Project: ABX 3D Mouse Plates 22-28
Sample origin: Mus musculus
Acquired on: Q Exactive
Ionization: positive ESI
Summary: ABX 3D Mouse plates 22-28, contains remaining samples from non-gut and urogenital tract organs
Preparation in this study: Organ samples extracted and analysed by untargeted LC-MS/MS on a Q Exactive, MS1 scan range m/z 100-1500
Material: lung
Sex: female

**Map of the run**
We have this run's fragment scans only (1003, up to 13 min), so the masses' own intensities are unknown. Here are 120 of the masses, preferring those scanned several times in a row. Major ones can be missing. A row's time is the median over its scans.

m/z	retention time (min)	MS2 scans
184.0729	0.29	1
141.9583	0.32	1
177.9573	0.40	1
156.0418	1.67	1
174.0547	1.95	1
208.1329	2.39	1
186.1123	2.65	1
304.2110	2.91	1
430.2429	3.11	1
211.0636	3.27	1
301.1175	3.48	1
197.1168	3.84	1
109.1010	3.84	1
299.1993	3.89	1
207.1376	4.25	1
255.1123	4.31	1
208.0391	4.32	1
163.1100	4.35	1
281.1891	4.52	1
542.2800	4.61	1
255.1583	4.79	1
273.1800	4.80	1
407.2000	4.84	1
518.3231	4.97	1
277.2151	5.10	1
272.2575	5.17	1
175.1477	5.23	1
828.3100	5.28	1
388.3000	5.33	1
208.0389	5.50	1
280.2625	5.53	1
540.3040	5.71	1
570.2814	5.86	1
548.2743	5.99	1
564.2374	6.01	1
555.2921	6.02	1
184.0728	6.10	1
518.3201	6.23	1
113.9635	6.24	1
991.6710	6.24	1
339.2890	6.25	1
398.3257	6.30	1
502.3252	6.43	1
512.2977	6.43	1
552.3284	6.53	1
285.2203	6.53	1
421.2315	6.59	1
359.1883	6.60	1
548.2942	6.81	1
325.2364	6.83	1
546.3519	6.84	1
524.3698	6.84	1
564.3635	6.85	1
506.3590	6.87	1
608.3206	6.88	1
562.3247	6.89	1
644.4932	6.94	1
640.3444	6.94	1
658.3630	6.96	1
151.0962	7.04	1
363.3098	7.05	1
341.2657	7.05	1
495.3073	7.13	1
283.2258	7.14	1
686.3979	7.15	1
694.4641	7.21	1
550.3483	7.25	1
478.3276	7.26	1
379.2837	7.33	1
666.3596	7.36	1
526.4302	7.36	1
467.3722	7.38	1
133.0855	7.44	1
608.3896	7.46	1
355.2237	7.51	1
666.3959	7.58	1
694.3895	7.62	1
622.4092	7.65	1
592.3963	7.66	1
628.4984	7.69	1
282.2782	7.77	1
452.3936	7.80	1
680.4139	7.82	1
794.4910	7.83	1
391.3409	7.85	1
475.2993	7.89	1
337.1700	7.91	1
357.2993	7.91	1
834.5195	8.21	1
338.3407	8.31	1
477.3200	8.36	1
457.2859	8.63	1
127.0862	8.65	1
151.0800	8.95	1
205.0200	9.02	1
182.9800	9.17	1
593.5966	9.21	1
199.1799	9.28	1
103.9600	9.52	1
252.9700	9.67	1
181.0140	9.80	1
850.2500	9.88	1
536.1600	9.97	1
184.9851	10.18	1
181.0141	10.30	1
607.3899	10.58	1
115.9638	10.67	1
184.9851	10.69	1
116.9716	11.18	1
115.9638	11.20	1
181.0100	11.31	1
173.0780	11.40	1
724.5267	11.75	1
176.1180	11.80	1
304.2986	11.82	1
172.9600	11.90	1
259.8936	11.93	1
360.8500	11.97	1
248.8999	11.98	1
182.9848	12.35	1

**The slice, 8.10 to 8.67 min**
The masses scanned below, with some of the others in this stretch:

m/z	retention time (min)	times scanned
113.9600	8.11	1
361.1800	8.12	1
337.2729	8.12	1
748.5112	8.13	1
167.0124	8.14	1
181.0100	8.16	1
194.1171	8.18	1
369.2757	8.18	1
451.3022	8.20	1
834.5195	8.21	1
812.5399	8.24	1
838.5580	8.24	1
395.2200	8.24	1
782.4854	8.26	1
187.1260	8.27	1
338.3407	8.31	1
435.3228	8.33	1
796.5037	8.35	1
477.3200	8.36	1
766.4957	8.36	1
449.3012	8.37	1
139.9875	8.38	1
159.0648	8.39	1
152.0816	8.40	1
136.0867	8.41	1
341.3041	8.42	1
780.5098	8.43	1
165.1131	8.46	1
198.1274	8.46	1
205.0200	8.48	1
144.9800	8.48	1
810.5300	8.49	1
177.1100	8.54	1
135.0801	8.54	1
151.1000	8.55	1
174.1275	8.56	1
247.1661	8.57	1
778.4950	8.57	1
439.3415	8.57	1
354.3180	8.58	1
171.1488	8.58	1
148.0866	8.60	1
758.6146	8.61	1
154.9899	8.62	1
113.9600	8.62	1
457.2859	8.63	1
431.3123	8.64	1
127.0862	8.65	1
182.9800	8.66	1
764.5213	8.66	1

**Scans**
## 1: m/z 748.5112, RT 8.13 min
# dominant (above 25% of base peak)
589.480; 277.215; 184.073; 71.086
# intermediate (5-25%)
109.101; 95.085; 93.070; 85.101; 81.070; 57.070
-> Ion formula probably C39H75NO10P+.

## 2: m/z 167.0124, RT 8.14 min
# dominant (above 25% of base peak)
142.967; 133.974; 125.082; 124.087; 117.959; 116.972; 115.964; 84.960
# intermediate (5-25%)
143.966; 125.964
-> Reads as inorganic or metal-containing ion. This scan alone may not settle the call.

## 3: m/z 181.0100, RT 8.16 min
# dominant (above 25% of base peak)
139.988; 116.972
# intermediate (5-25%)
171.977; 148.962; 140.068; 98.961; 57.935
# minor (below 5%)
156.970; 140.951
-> Reads as inorganic or metal-containing ion.

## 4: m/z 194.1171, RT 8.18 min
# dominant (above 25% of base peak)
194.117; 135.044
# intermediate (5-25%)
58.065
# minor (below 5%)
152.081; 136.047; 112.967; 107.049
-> Tentatively (4-carboxyphenyl)methyl-trimethylazanium, C[N+](C)(C)Cc1ccc(C(=O)O)cc1 (C11H16NO2, [M]+).
Possible structures for C11H16NO2 [M]+ (probability):
- (4-carboxyphenyl)methyl-trimethylazanium, C[N+](C)(C)Cc1ccc(C(=O)O)cc1 (0.58)
- (3-carboxyphenyl)methyl-trimethylazanium, C[N+](C)(C)Cc1cccc(C(=O)O)c1 (0.06)
- something else (0.36)

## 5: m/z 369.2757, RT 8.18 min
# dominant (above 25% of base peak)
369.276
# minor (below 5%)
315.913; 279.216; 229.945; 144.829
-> The ion is C23H38NaO2+. This ion alone may not settle the call.

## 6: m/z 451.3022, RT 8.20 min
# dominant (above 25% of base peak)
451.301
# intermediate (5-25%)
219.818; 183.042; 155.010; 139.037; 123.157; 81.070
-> Peaks explained: 139.037 C5H8NaO3+, 81.070 C6H9+. Ion C24H44NaO6+, likely [M+Na]+ of C24H44O6; structure open.
Possible structures for C24H44O6 [M+Na]+ (probability):
- Sorbitan monooleate, CCCCCCCCC=CCCCCCCCC(=O)OCC(O)C1OCC(O)C1O (0.40)
- something else (0.60)

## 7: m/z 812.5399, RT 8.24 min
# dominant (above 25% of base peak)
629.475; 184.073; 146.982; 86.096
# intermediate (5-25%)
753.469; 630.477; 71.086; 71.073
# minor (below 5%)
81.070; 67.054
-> A weak lead: PC 34:2;O2, C42H80NO10P, [M+Na]+.

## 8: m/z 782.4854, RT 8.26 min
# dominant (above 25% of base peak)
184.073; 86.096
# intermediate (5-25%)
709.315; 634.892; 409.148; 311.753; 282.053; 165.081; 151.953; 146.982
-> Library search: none. No confident formula. By mass alone: 86.096 C5H12N+.

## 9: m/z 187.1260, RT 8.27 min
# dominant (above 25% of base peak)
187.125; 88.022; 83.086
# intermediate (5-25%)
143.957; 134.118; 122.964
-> Tentatively 3-cyclohexyl-1,1-dimethylthiourea, CN(C)C(=S)NC1CCCCC1 (C9H18N2S, [M+H]+).
Possible structures for C9H18N2S [M+H]+ (probability):
- 3-cyclohexyl-1,1-dimethylthiourea, CN(C)C(=S)NC1CCCCC1 (0.62)
- something else (0.38)

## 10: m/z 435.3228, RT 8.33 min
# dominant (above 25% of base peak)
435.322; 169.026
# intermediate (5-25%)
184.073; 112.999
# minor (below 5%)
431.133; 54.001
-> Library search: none. Formula candidates: C23H48O5P+, score 0.10.

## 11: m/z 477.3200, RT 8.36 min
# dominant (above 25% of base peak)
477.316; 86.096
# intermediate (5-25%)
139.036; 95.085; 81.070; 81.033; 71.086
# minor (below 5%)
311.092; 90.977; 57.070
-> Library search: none. No confident formula. By mass alone: 95.085 C7H11+, 86.096 C5H12N+, 81.070 C6H9+, 81.033 C5H5O+, 71.086 C5H11+.

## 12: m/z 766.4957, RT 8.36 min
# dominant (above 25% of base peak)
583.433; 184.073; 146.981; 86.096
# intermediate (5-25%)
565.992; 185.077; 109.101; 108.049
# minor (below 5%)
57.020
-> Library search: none. No confident formula. By mass alone: 109.101 C8H13+, 86.096 C5H12N+.

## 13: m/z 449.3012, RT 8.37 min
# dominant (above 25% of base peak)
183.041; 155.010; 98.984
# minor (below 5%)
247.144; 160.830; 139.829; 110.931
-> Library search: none. Formula candidates: C23H46O6P+, score 0.46.

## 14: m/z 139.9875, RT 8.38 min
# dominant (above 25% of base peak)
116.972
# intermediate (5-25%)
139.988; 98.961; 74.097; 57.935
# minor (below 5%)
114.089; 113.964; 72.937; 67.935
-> Probably not a sample metabolite as such: nickel adduct ion, NiC4H6N2+.

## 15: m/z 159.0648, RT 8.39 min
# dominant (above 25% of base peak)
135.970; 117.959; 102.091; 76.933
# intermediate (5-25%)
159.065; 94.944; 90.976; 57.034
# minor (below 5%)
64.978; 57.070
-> Reads as inorganic or metal-containing ion.

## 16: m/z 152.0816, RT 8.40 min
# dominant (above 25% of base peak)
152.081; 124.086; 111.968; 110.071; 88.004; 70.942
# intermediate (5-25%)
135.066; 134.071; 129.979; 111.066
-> Ion formula probably C7H10N3O+.

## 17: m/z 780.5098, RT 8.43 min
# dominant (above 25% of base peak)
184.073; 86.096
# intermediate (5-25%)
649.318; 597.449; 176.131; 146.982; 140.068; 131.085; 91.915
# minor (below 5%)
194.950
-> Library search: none. No confident formula. By mass alone: 131.085 C10H11+, 86.096 C5H12N+.

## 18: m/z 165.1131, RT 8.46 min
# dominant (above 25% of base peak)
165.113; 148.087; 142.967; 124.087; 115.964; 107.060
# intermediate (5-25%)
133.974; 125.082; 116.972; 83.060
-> Assigned product ions: 148.087 C8H10N3+, 124.087 C6H10N3+, 107.060 C6H7N2+, 83.060 C4H7N2+. Ion formula probably C8H13N4+.

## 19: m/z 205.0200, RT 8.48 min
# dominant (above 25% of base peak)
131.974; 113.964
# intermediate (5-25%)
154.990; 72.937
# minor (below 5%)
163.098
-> Reads as inorganic or metal-containing ion.

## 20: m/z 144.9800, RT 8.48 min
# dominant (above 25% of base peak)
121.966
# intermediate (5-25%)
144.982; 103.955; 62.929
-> Reads as inorganic or metal-containing ion. This scan alone may not settle the call.

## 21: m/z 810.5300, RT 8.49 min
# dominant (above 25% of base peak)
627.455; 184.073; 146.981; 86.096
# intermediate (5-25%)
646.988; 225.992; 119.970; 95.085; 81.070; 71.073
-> Ion C44H77NO10P+, likely [M+H]+ of C44H76NO10P; structure open. Likely class: Glycerophospholipids.
Possible structures (probability):
- CCCCCCCCCCCCCCCC(=O)OCC(COP(=O)([O-])OCC[N+](C)(C)C)OC(=O)CCCC=CCC1C=CC(=O)C1=CC1OC1CCCCC as [M+H]+ (0.04)
- CCCCCC=CC=CC(=O)CCCCCCCC(=O)OC(COC(=O)CCCCCCCCc1oc(CCC)c(C)c1C)COP(=O)(O)OCC[N+](C)(C)C as [M+H]+ (0.03)
- CCC=CCC(O)C=CC=CCCCCCCCC(=O)OC(COC(=O)CCCCCCCCc1oc(CCC)c(C)c1C)COP(=O)(O)OCC[N+](C)(C)C as [M+H]+ (0.03)
- CCC=CCC(O)C=CC=CCCCCCCCC(=O)OCC(COP(=O)(O)OCC[N+](C)(C)C)OC(=O)CCCCCCCCc1oc(CCC)c(C)c1C as [M+H]+ (0.03)
- something else (0.87)

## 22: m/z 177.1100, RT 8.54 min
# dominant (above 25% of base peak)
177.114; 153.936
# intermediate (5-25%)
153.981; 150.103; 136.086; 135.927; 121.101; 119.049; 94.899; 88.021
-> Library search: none. No confident formula.

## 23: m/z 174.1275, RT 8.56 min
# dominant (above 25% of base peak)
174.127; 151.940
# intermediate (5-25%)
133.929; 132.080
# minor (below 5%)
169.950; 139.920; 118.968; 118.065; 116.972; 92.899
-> The ion is C12H16N+. This scan alone may not settle the call.

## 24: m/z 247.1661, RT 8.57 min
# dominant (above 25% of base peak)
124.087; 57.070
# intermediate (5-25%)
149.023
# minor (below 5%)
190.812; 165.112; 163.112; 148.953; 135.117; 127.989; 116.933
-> Assigned ions: 165.112 C8H13N4+, 124.087 C6H10N3+, 57.070 C4H9+. Ion formula probably C12H19N6+.

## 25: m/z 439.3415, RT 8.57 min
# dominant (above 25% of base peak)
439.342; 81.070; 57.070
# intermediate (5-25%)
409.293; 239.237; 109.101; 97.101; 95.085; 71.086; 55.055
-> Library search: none. Formula candidates: C26H47O5+, score 0.80; C27H43N4O+, score 0.19. The first would be C26H46O5 as [M+H]+. By mass alone: 109.101 C8H13+, 95.085 C7H11+, 81.070 C6H9+, 71.086 C5H11+, 57.070 C4H9+.

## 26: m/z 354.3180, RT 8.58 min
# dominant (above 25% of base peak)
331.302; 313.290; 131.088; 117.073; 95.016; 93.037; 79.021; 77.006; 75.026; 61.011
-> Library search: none. No confident formula.

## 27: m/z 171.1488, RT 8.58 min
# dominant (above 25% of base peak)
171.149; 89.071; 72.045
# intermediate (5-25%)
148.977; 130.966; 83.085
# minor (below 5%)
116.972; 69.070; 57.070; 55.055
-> Assigned ions: 89.071 C3H9N2O+, 83.085 C6H11+, 72.045 C3H6NO+. Ion C9H19N2O+, likely [M+H]+ of C9H18N2O; structure open.
Possible structures for C9H18N2O [M+H]+ (probability):
- 3-Cyclohexyl-1,1-dimethylurea, CN(C)C(=O)NC1CCCCC1 (0.19)
- something else (0.81)

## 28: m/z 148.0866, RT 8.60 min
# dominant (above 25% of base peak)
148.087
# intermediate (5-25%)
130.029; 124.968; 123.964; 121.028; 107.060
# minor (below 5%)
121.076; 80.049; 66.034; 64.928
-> Fragments: 121.076 C7H9N2+, 107.060 C6H7N2+, 80.049 C5H6N+. Ion formula probably C8H10N3+.

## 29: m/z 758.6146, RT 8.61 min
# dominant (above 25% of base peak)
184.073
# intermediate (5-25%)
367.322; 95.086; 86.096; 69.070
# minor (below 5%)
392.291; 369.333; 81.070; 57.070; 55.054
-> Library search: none. No confident formula. By mass alone: 95.086 C7H11+, 86.096 C5H12N+, 69.070 C5H9+.

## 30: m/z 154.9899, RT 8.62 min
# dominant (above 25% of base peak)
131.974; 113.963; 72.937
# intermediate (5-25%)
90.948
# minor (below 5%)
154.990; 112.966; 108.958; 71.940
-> Reads as inorganic or metal-containing ion.

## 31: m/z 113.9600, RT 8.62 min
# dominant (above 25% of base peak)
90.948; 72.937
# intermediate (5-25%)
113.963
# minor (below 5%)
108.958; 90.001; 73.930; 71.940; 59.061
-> Reads as inorganic or metal-containing ion.

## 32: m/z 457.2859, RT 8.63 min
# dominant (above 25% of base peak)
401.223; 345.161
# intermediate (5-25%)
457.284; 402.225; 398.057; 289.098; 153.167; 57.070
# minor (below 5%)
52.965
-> Ion formula probably C28H42O3P+.
Possible structures for C28H41O3P [M+H]+ (probability):
- CC(C)(C)c1cc(C(C)(C)C)c2op(O)oc3c(C(C)(C)C)cc(C(C)(C)C)cc3c2c1 (0.27)
- something else (0.73)

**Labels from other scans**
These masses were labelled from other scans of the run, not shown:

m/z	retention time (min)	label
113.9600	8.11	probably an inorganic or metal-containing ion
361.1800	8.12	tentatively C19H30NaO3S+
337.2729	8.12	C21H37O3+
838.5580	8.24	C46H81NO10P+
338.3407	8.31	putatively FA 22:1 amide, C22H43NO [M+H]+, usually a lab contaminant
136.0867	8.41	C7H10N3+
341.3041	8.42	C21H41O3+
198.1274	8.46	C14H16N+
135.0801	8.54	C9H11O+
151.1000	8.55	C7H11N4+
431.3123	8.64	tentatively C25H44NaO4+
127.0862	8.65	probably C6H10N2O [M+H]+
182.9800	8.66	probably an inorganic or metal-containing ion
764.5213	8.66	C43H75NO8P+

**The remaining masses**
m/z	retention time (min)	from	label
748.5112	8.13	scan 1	tentatively C39H75NO10P+
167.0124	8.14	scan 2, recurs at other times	probably an inorganic or metal-containing ion (perhaps background, or a peak's tail)
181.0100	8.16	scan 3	probably an inorganic or metal-containing ion
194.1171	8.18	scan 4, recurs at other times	tentatively (4-carboxyphenyl)methyl-trimethylazanium, C11H16NO2 [M]+, usually a lab contaminant (perhaps background, or a peak's tail)
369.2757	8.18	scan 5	probably C23H38NaO2+
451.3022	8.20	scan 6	probably C24H44O6 [M+Na]+
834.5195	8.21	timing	probably [M+2Na-H]+ of the molecule that gives 812.5399 (tentatively PC 34:2;O2)
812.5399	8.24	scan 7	tentatively PC 34:2;O2, C42H80NO10P [M+Na]+
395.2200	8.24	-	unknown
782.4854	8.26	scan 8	unknown
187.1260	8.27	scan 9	tentatively 3-cyclohexyl-1,1-dimethylthiourea, C9H18N2S [M+H]+
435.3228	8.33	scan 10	unknown
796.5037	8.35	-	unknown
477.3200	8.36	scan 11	unknown
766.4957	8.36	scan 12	unknown
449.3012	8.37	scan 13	unknown
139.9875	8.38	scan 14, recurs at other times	probably a nickel adduct ion (perhaps background, or a peak's tail)
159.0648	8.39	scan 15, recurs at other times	probably an inorganic or metal-containing ion (perhaps background, or a peak's tail)
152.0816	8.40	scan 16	tentatively C7H10N3O+
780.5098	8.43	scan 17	unknown
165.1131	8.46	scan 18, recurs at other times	tentatively C8H13N4+ (perhaps background, or a peak's tail)
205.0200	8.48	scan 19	probably an inorganic or metal-containing ion
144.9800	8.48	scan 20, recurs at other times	probably an inorganic or metal-containing ion (perhaps background, or a peak's tail)
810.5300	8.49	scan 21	probably C44H76NO10P [M+H]+
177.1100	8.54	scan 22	unknown
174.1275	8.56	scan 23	probably C12H16N+
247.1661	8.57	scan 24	tentatively C12H19N6+
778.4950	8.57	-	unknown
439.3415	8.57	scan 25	unknown
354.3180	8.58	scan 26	unknown
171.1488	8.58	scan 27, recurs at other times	probably C9H18N2O [M+H]+ (perhaps background, or a peak's tail)
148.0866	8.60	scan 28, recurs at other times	tentatively C8H10N3+ (perhaps background, or a peak's tail)
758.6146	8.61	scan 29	unknown
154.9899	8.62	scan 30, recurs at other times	probably an inorganic or metal-containing ion (perhaps background, or a peak's tail)
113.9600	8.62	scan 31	probably an inorganic or metal-containing ion
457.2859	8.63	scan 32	tentatively C28H42O3P+

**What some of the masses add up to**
- At 8.24 min, 2 masses probably come from one molecule, tentatively PC 34:2;O2 (C42H80NO10P): 812.5399 [M+Na]+ and 834.5195 [M+2Na-H]+.